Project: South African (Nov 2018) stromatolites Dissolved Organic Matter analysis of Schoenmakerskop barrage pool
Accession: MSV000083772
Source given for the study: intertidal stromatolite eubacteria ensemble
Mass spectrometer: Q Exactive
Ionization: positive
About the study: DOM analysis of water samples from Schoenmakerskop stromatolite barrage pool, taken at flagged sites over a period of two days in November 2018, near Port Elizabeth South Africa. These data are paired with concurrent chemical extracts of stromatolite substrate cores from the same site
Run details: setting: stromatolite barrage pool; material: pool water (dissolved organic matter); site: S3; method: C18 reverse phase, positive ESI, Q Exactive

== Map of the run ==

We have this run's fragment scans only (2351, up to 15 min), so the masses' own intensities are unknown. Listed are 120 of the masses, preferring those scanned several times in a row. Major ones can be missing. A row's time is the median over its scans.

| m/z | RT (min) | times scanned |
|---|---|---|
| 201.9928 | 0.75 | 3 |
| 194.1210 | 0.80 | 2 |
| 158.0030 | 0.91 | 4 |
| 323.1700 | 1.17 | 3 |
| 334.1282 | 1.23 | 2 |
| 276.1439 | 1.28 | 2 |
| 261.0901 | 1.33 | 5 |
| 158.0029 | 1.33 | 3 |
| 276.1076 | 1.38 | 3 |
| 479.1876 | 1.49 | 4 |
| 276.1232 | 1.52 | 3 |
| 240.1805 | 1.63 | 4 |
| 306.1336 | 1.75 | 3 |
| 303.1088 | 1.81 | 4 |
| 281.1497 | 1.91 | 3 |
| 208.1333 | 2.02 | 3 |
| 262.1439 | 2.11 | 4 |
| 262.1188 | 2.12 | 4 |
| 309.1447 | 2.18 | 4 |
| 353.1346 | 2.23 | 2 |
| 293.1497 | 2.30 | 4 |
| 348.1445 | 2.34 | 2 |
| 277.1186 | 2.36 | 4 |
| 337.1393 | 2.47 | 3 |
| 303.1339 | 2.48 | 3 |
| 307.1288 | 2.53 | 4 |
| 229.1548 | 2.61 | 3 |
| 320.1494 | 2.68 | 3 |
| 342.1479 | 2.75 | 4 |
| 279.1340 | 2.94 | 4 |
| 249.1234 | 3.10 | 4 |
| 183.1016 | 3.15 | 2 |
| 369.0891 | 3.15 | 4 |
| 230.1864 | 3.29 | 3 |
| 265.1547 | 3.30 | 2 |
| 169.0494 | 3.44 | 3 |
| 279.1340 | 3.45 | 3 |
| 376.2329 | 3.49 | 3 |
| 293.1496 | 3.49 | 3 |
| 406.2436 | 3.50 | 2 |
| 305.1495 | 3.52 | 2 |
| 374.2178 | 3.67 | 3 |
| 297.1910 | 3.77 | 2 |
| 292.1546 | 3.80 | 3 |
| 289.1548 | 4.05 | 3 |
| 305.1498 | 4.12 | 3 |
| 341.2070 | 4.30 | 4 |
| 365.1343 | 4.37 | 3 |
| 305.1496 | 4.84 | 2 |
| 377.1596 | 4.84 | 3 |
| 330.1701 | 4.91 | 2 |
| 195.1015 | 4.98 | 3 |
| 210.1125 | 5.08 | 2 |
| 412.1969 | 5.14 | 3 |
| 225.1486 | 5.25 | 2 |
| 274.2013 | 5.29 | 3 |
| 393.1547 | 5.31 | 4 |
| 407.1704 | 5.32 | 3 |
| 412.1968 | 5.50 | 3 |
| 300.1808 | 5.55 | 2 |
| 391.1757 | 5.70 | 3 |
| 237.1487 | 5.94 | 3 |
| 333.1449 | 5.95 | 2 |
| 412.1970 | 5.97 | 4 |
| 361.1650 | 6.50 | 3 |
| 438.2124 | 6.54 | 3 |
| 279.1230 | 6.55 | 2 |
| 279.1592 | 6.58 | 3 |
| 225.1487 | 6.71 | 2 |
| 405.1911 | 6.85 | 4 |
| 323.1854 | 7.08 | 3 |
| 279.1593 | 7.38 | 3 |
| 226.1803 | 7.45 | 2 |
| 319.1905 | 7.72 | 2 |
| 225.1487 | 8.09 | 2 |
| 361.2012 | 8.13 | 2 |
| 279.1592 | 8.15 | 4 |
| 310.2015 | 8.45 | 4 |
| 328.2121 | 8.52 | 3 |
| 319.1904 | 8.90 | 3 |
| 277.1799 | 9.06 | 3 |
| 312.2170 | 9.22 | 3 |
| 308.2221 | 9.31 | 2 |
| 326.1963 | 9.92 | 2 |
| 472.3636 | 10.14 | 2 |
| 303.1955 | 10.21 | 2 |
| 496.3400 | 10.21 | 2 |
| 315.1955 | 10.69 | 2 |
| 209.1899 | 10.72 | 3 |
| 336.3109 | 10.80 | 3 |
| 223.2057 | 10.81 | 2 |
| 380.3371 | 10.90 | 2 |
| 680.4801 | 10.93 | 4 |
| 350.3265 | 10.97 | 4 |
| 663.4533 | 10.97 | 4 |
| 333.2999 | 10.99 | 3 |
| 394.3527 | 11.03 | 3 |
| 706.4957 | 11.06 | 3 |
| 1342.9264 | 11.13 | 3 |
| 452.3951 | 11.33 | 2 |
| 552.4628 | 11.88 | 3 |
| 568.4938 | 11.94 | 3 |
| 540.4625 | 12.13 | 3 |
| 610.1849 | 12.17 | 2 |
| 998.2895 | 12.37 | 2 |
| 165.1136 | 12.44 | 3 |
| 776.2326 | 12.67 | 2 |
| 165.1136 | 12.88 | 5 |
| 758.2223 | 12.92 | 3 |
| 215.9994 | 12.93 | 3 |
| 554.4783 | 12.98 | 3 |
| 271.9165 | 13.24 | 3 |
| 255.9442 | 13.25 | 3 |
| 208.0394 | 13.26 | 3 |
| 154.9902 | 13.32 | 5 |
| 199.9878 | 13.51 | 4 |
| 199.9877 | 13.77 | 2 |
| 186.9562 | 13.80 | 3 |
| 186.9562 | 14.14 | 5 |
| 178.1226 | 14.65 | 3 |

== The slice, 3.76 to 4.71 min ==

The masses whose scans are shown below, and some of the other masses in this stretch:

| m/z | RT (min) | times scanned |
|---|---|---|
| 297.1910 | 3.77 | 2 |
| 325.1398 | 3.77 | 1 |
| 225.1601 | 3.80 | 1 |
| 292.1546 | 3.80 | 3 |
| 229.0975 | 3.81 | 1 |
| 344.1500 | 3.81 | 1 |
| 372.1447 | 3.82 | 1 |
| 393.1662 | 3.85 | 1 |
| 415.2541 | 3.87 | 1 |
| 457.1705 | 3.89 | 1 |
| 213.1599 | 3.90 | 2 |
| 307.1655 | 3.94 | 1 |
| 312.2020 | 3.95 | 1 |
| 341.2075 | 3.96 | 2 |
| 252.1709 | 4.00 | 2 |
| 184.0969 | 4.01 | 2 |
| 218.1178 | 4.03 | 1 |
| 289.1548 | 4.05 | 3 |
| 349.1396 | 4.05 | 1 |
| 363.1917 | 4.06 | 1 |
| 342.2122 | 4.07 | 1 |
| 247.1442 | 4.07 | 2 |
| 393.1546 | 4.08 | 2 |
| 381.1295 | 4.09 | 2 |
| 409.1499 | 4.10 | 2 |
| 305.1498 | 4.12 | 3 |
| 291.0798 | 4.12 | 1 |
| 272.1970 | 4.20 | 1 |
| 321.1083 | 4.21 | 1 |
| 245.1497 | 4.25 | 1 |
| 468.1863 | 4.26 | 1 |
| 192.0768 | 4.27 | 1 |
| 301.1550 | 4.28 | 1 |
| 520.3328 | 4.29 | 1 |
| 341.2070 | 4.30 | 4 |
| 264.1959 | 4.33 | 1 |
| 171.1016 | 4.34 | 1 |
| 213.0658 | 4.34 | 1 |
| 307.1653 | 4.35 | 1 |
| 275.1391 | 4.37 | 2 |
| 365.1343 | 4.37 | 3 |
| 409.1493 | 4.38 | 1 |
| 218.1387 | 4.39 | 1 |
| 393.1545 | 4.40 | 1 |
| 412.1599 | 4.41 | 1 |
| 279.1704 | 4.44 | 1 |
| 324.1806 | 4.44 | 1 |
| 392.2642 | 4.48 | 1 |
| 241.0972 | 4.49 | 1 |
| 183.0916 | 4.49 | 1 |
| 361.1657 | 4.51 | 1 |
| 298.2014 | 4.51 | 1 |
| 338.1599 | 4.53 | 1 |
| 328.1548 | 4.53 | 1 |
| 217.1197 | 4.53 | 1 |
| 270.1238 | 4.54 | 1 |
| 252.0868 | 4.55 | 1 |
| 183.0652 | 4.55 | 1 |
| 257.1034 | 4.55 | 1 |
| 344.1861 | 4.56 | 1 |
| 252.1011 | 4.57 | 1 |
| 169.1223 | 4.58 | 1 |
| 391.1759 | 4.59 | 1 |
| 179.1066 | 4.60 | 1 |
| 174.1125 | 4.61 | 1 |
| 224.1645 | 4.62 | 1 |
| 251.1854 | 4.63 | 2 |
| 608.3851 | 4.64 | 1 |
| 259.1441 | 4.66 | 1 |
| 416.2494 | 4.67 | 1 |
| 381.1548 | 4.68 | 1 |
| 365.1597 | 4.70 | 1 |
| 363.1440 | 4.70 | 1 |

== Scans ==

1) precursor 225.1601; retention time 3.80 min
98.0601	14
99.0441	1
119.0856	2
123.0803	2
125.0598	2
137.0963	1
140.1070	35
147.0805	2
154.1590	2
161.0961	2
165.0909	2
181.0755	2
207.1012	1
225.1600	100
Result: Ion C12H21N2O2+, likely [M+H]+ of C12H20N2O2; structure open.
Ranked candidates for C12H20N2O2 [M+H]+:
- 1-[4-(2-oxopyrrolidin-1-yl)butyl]pyrrolidin-2-one, O=C1CCCN1CCCCN1CCCC1=O 0.11
- N-[4-[[(E)-but-2-enoyl]amino]butyl]but-2-enamide, CC=CC(=O)NCCCCNC(=O)C=CC 0.06
- something else 0.83
Fragment ions:
- 225.1600 C12H21N2O2+ precursor
- 165.0909 C10H13O2+ (C2H8N2 lost)
- 161.0961 C11H13O+
- 154.1590 C10H20N+ (C2HNO2 lost)
- 147.0805 C10H11O+
- 140.1070 C8H14NO+ (C4H7NO lost)
- 137.0963 C9H13O+ (C3H8N2O lost)
- 125.0598 C7H9O2+ (C5H12N2 lost)
- 119.0856 C9H11+ (C3H10N2O2 lost)
- 99.0441 C5H7O2+ (C7H14N2 lost)
- 98.0601 C5H8NO+ (C7H13NO lost)

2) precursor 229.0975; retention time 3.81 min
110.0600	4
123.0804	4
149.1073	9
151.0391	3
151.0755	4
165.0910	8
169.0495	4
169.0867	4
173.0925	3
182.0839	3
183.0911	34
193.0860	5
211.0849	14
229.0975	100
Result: Ion C13H13N2O2+, likely [M+H]+ of C13H12N2O2; structure open.

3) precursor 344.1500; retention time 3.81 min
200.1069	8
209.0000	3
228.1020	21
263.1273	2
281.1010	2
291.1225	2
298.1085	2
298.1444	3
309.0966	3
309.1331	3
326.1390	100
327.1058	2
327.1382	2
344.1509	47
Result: Ion formula probably C19H22NO5+.
Fragment ions:
- 344.1509 C19H22NO5+ precursor
- 326.1390 C19H20NO4+ (H2O lost)
- 228.1020 C14H14NO2+ (C5H8O3 lost)
- 200.1069 C13H14NO+ (C6H8O4 lost)

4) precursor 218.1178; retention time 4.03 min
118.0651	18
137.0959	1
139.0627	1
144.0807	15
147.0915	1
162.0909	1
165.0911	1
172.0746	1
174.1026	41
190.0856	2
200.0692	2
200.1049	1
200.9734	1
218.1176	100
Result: Ion C13H16NO2+, likely [M+H]+ of C13H15NO2; structure open.

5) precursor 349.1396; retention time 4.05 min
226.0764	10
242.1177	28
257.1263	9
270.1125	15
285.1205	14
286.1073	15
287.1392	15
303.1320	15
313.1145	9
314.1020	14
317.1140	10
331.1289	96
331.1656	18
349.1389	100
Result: The ion is C17H21N2O6+.
Fragment ions:
- 349.1389 C17H21N2O6+ precursor
- 331.1289 C17H19N2O5+ (H2O lost)
- 317.1140 C16H17N2O5+ (CH4O lost)
- 314.1020 C17H16NO5+ (H2O + NH3 lost)
- 287.1392 C16H19N2O3+ (CH2O3 lost)
- 286.1073 C16H16NO4+ (CH5NO2 lost)
- 285.1205 C13H19NO6+•
- 270.1125 C16H16NO3+ (CH5NO3 lost)
- 242.1177 C15H16NO2+ (C2H5NO4 lost)

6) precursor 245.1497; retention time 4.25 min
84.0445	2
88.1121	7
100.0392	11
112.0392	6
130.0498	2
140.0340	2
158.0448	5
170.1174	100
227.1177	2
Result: Ion C11H21N2O4+, likely [M+H]+ of C11H20N2O4; structure open. Likely class: Carboxylic acids and derivatives.
Ranked candidates for C11H20N2O4 [M+H]+:
- 2-[[4-(3-methylbutylamino)-4-oxobutanoyl]amino]acetic acid, CC(C)CCNC(=O)CCC(=O)NCC(=O)O 0.43
- 2-[[4-oxo-4-(pentylamino)butanoyl]amino]acetic acid, CCCCCNC(=O)CCC(=O)NCC(=O)O 0.32
- something else 0.25
Fragment ions:
- 170.1174 C9H16NO2+ (C2H5NO2 lost)
- 158.0448 C6H8NO4+ (C5H13N lost)
- 112.0392 C5H6NO2+ (C6H15NO2 lost)
- 100.0392 C4H6NO2+ (C7H15NO2 lost)
- 88.1121 C5H14N+ (C6H7NO4 lost)

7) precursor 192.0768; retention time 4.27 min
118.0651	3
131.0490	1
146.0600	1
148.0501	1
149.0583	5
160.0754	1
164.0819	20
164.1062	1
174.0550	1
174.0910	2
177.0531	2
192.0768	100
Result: Ion C9H10N3O2+, likely [M+H]+ of C9H9N3O2; structure open.
Fragment ions:
- 192.0768 C9H10N3O2+ precursor
- 177.0531 C8H7N3O2+•
- 164.0819 C8H10N3O+ (CO lost)
- 149.0583 C7H7N3O+•
- 148.0501 C7H6N3O+ (C2H4O lost)
- 118.0651 C8H8N+ (CH2N2O2 lost)

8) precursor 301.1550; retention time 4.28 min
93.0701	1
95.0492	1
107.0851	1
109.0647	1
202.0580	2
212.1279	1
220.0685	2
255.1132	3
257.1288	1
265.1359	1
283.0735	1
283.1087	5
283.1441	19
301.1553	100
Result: The ion is C17H21N2O3+.
Fragment ions:
- 301.1553 C17H21N2O3+ precursor
- 283.1441 C17H19N2O2+ (H2O lost)
- 257.1288 C15H17N2O2+ (C2H4O lost)
- 255.1132 C15H15N2O2+ (C2H6O lost)
- 212.1279 C11H18NO3+ (C6H3N lost)
- 109.0647 C7H9O+ (C10H12N2O2 lost)
- 107.0851 C8H11+ (C9H10N2O3 lost)
- 95.0492 C6H7O+
- 93.0701 C7H9+

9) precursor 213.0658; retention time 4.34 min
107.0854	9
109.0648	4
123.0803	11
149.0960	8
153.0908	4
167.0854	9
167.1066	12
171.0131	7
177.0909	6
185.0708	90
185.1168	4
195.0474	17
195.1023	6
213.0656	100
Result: Ion C12H9N2O2+, likely [M+H]+ of C12H8N2O2; structure open.
Ranked candidates for C12H8N2O2 [M+H]+:
- 9H-pyrido[3,4-b]indole-3-carboxylic acid, O=C(O)c1cc2c(cn1)[nH]c1ccccc12 0.22
- something else 0.78
Fragment ions:
- 213.0656 C12H9N2O2+ precursor
- 185.0708 C11H9N2O+ (CO lost)

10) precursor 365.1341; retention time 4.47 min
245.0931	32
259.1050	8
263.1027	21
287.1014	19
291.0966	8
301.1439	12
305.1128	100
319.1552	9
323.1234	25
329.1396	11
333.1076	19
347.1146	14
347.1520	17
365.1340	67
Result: Ion C17H21N2O7+, likely [M+H]+ of C17H20N2O7; structure open.
Fragment ions:
- 365.1340 C17H21N2O7+ precursor
- 333.1076 C16H17N2O6+ (CH4O lost)
- 323.1234 C15H19N2O6+ (C2H2O lost)
- 305.1128 C15H17N2O5+ (C2H4O2 lost)
- 291.0966 C14H15N2O5+ (C3H6O2 lost)
- 263.1027 C13H15N2O4+ (C4H6O3 lost)

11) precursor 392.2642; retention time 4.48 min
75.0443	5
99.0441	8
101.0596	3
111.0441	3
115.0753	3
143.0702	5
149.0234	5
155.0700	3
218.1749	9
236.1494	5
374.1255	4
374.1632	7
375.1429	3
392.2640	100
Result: By mass alone: 155.0700 C8H11O3+, 143.0702 C7H11O3+, 115.0753 C6H11O2+, 111.0441 C6H7O2+, 101.0596 C5H9O2+, 99.0441 C5H7O2+, 75.0443 C3H7O2+. No confident formula. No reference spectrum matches.

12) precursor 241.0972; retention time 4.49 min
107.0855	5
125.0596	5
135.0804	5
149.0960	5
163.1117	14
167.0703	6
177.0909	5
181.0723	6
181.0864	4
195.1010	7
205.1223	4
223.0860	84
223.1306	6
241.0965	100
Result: [M+H]+ of C14H12N2O2; a weak lead is O=C(O)CCc1nccc2c1[nH]c1ccccc12 or something close to it.
Ranked candidates for C14H12N2O2 [M+H]+:
- O=C(O)CCc1nccc2c1[nH]c1ccccc12 0.10
- something else 0.90
Fragment ions:
- 241.0965 C14H13N2O2+ precursor
- 223.0860 C14H11N2O+ (H2O lost)
- 125.0596 C7H9O2+ (C7H4N2 lost)

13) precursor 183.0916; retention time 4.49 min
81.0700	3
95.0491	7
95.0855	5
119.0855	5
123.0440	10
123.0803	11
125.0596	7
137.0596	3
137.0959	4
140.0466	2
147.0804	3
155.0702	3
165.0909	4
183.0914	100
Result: By mass alone: 119.0855 C9H11+, 95.0855 C7H11+. No confident formula. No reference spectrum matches.

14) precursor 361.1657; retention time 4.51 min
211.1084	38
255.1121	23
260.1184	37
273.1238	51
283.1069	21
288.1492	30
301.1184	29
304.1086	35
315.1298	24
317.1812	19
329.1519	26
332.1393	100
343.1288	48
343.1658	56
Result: Likely metal adduct ion.

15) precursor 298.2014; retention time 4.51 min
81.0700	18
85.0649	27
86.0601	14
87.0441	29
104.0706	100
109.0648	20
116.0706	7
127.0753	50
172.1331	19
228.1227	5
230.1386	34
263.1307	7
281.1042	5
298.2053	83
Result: Precursor loses C5H8 to 230.1386. Ranked ion formulas (unconfirmed): C16H28NO4+, score 0.69. If C16H28NO4+: assigned product ions: 230.1386 C11H20NO4+, 228.1227 C11H18NO4+, 172.1331 C9H18NO2+, 127.0753 C7H11O2+, 116.0706 C5H10NO2+, 109.0648 C7H9O+, 104.0706 C4H10NO2+, 87.0441 C4H7O2+, 86.0601 C4H8NO+, 85.0649 C5H9O+, 81.0700 C6H9+. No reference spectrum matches.

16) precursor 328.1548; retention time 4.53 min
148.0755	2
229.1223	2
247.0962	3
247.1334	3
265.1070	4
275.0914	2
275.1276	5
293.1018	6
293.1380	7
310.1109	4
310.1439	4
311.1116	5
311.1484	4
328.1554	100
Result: Ion C19H22NO4+, likely [M+H]+ of C19H21NO4; structure open. This scan alone may not settle the call.
Fragment ions:
- 328.1554 C19H22NO4+ precursor
- 310.1439 C19H20NO3+ (H2O lost)
- 275.1276 C16H19O4+ (C3H3N lost)
- 247.1334 C15H19O3+ (C4H3NO lost)
- 247.0962 C14H15O4+ (C5H7N lost)
- 229.1223 C15H17O2+ (C4H5NO2 lost)
- 148.0755 C9H10NO+ (C10H12O3 lost)

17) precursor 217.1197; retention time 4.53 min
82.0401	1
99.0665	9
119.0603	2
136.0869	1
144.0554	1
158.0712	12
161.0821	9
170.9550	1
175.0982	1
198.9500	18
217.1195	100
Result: The ion is C10H13N6+.
Fragment ions:
- 217.1195 C10H13N6+ precursor
- 161.0821 C8H9N4+ (C2H4N2 lost)
- 158.0712 C9H8N3+ (CH5N3 lost)
- 136.0869 C7H10N3+ (C3H3N3 lost)
- 119.0603 C7H7N2+ (C3H6N4 lost)

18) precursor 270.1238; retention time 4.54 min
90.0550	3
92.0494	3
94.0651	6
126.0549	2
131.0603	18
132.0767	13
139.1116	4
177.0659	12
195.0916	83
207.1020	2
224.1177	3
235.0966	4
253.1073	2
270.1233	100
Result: Tentatively 2-(dianilinomethylideneamino)acetic acid, O=C(O)CN=C(Nc1ccccc1)Nc1ccccc1 (C15H15N3O2, [M+H]+). Likely class: Benzene and substituted derivatives.
Ranked candidates for C15H15N3O2 [M+H]+:
- 2-(dianilinomethylideneamino)acetic acid, O=C(O)CN=C(Nc1ccccc1)Nc1ccccc1 0.66
- something else 0.34
Fragment ions:
- 270.1233 C15H16N3O2+ precursor
- 195.0916 C13H11N2+ (C2H5NO2 lost)
- 177.0659 C9H9N2O2+ (C6H7N lost)
- 132.0767 C4H10N3O2+ (C11H6 lost)
- 131.0603 C8H7N2+ (C7H9NO2 lost)
- 94.0651 C6H8N+ (C9H8N2O2 lost)

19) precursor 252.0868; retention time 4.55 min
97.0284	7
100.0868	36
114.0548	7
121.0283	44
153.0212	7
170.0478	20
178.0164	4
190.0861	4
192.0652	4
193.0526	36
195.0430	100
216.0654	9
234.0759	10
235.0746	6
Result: Ion formula probably C12H14NO5+.

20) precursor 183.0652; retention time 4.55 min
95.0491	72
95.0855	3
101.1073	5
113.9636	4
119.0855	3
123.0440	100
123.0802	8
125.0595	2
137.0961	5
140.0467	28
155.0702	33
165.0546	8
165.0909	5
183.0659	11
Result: Ion C9H11O4+, likely [M+H]+ of C9H10O4; structure open.
Ranked candidates for C9H10O4 [M+H]+:
- Syringaldehyde, COc1cc(C=O)cc(OC)c1O 0.28
- 5-hydroxy-2,4-dimethoxybenzaldehyde, COc1cc(OC)c(C=O)cc1O 0.03
- 4-hydroxy-2,5-dimethoxybenzaldehyde, COc1cc(C=O)c(OC)cc1O 0.03
- something else 0.66
Fragment ions:
- 183.0659 C9H11O4+ precursor
- 165.0546 C9H9O3+ (H2O lost)
- 155.0702 C8H11O3+ (CO lost)
- 140.0467 C7H8O3+•
- 123.0440 C7H7O2+ (C2H4O2 lost)
- 95.0491 C6H7O+ (C3H4O3 lost)

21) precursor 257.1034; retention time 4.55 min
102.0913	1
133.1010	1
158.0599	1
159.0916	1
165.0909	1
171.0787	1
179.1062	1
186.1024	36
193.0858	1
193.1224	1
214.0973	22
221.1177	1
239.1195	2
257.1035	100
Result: [M+H]+ of C13H12N4O2, probably Lumiflavin, Cc1cc2nc3c(O)nc(=O)nc-3n(C)c2cc1C. Likely class: Pteridines and derivatives.
Ranked candidates for C13H12N4O2 [M+H]+:
- Lumiflavin, Cc1cc2nc3c(O)nc(=O)nc-3n(C)c2cc1C 0.80
- something else 0.20
Fragment ions:
- 257.1035 C13H13N4O2+ precursor
- 214.0973 C12H12N3O+ (HNCO lost)
- 186.1024 C11H12N3+ (C2HNO2 lost)

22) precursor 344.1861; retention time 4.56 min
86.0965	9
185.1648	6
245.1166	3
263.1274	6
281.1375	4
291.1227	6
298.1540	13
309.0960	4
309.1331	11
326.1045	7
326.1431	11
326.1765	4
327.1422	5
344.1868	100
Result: Ion formula probably C20H26NO4+. This ion alone may not settle the call.

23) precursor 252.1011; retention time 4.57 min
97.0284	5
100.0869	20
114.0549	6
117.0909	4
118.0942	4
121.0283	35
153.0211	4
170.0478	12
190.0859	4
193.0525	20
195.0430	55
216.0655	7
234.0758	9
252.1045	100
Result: Ranked ion formulas (unconfirmed): C8H18N3O4S+, score 0.82. If right, neutral C8H17N3O4S, [M+H]+. If C8H18N3O4S+: fragments: 195.0430 C5H11N2O4S+, 193.0525 C7H13O4S+, 170.0478 C4H12NO4S+, 153.0211 C4H9O4S+, 121.0283 C7H5O2+, 117.0909 C6H13O2+, 114.0549 C5H8NO2+, 100.0869 C4H10N3+, 97.0284 C5H5O2+. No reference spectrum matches.

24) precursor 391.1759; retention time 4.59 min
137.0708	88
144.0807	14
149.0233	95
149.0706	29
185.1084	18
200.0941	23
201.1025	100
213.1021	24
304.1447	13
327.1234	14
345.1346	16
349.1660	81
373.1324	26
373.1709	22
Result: Precursor loses C2H2O to 349.1660, C2H6O to 345.1346. By mass alone: 144.0807 C10H10N+, 137.0708 C7H9N2O+. Ranked ion formulas (unconfirmed): C22H23N4O3+, score 0.25. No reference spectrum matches.

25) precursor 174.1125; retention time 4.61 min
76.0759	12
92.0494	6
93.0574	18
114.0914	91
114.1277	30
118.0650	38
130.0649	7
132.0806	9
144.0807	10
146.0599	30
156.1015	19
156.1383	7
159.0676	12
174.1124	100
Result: Ion C8H16NO3+, likely [M+H]+ of C8H15NO3; structure open.
Fragment ions:
- 174.1124 C8H16NO3+ precursor
- 156.1015 C8H14NO2+ (H2O lost)
- 114.0914 C6H12NO+ (C2H4O2 lost)
- 93.0574 C6H7N+•
- 92.0494 C6H6N+
- 76.0759 C3H10NO+ (C5H6O2 lost)

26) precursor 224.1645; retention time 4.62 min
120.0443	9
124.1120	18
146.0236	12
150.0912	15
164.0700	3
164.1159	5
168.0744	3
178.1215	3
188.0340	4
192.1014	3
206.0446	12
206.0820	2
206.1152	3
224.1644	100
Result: Ion C13H22NO2+, likely [M+H]+ of C13H21NO2; structure open.

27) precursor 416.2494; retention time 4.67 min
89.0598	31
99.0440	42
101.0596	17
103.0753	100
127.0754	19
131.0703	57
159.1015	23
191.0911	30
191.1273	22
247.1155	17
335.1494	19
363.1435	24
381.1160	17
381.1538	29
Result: Ion C17H38NO10+, likely [M+NH4]+ of C17H34O10; structure open.
Fragment ions:
- 191.1273 C9H19O4+
- 191.0911 C8H15O5+
- 159.1015 C8H15O3+
- 131.0703 C6H11O3+
- 127.0754 C7H11O2+
- 103.0753 C5H11O2+
- 101.0596 C5H9O2+
- 99.0440 C5H7O2+
- 89.0598 C4H9O2+

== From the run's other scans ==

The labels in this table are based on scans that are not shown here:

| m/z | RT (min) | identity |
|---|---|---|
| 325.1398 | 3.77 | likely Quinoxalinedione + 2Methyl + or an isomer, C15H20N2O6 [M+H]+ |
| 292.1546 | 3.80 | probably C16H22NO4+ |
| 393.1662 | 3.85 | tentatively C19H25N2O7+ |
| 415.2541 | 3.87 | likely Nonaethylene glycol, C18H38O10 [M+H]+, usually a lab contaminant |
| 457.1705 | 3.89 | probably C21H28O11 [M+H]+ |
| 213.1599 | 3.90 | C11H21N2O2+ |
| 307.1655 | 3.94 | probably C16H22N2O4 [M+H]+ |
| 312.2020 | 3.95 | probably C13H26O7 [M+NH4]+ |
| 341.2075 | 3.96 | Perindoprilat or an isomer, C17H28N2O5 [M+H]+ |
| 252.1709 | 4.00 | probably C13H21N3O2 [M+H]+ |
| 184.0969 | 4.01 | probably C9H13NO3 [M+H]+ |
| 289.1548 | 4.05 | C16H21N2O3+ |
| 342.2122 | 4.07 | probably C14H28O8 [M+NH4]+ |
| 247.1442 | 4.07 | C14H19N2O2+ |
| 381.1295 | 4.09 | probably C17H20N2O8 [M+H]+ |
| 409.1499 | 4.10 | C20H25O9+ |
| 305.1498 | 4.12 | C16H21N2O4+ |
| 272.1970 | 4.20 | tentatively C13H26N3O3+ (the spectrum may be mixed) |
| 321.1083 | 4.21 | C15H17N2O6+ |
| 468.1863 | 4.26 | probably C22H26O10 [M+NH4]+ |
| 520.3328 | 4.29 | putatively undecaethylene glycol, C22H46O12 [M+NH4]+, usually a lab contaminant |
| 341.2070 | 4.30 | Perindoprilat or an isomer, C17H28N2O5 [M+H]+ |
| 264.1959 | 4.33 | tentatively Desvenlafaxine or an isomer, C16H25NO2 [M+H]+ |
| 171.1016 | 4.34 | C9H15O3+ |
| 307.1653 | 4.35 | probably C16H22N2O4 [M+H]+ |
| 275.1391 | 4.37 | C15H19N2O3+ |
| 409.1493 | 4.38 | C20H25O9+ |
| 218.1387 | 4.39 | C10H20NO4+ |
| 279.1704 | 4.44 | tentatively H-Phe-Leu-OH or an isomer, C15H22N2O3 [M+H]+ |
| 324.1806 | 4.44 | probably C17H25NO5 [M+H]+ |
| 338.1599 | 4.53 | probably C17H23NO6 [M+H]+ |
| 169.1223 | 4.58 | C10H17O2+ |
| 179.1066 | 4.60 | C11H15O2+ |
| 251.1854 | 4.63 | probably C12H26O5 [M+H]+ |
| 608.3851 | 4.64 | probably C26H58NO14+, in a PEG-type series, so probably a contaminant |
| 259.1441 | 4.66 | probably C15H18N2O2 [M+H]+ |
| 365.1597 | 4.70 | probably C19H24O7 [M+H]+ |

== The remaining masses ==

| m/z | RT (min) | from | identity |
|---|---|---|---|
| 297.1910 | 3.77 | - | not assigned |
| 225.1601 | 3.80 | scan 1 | probably C12H20N2O2 [M+H]+ |
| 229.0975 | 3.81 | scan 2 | probably C13H12N2O2 [M+H]+ |
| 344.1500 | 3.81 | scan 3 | tentatively C19H22NO5+ |
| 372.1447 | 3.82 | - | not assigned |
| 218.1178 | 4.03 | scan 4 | probably C13H15NO2 [M+H]+ |
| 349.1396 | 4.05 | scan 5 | C17H21N2O6+ |
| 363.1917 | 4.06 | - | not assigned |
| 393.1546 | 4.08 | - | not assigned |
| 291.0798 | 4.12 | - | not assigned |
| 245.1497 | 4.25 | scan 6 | probably C11H20N2O4 [M+H]+ |
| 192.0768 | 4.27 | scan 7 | probably C9H9N3O2 [M+H]+ |
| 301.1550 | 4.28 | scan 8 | C17H21N2O3+ |
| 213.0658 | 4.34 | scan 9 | probably C12H8N2O2 [M+H]+ |
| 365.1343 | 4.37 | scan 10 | probably C17H20N2O7 [M+H]+ |
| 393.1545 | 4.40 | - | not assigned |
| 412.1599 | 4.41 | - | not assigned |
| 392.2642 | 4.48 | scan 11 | not assigned |
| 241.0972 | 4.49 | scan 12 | tentatively O=C(O)CCc1nccc2c1[nH]c1ccccc12 or an isomer, C14H12N2O2 [M+H]+ |
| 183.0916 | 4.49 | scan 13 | not assigned |
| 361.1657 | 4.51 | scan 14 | probably a metal adduct ion |
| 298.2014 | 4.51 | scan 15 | not assigned |
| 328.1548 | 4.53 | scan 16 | probably C19H21NO4 [M+H]+ |
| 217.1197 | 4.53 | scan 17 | C10H13N6+ |
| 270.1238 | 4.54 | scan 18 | tentatively 2-(dianilinomethylideneamino)acetic acid, C15H15N3O2 [M+H]+ |
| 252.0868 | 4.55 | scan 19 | tentatively C12H14NO5+ |
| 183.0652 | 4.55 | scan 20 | probably C9H10O4 [M+H]+ |
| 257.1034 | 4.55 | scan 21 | likely Lumiflavin, C13H12N4O2 [M+H]+ |
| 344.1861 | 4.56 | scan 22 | tentatively C20H26NO4+ |
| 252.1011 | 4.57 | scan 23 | not assigned |
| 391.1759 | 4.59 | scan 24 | not assigned |
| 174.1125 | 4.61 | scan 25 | probably C8H15NO3 [M+H]+ |
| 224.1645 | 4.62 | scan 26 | probably C13H21NO2 [M+H]+ |
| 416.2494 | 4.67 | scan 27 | probably C17H34O10 [M+NH4]+ |
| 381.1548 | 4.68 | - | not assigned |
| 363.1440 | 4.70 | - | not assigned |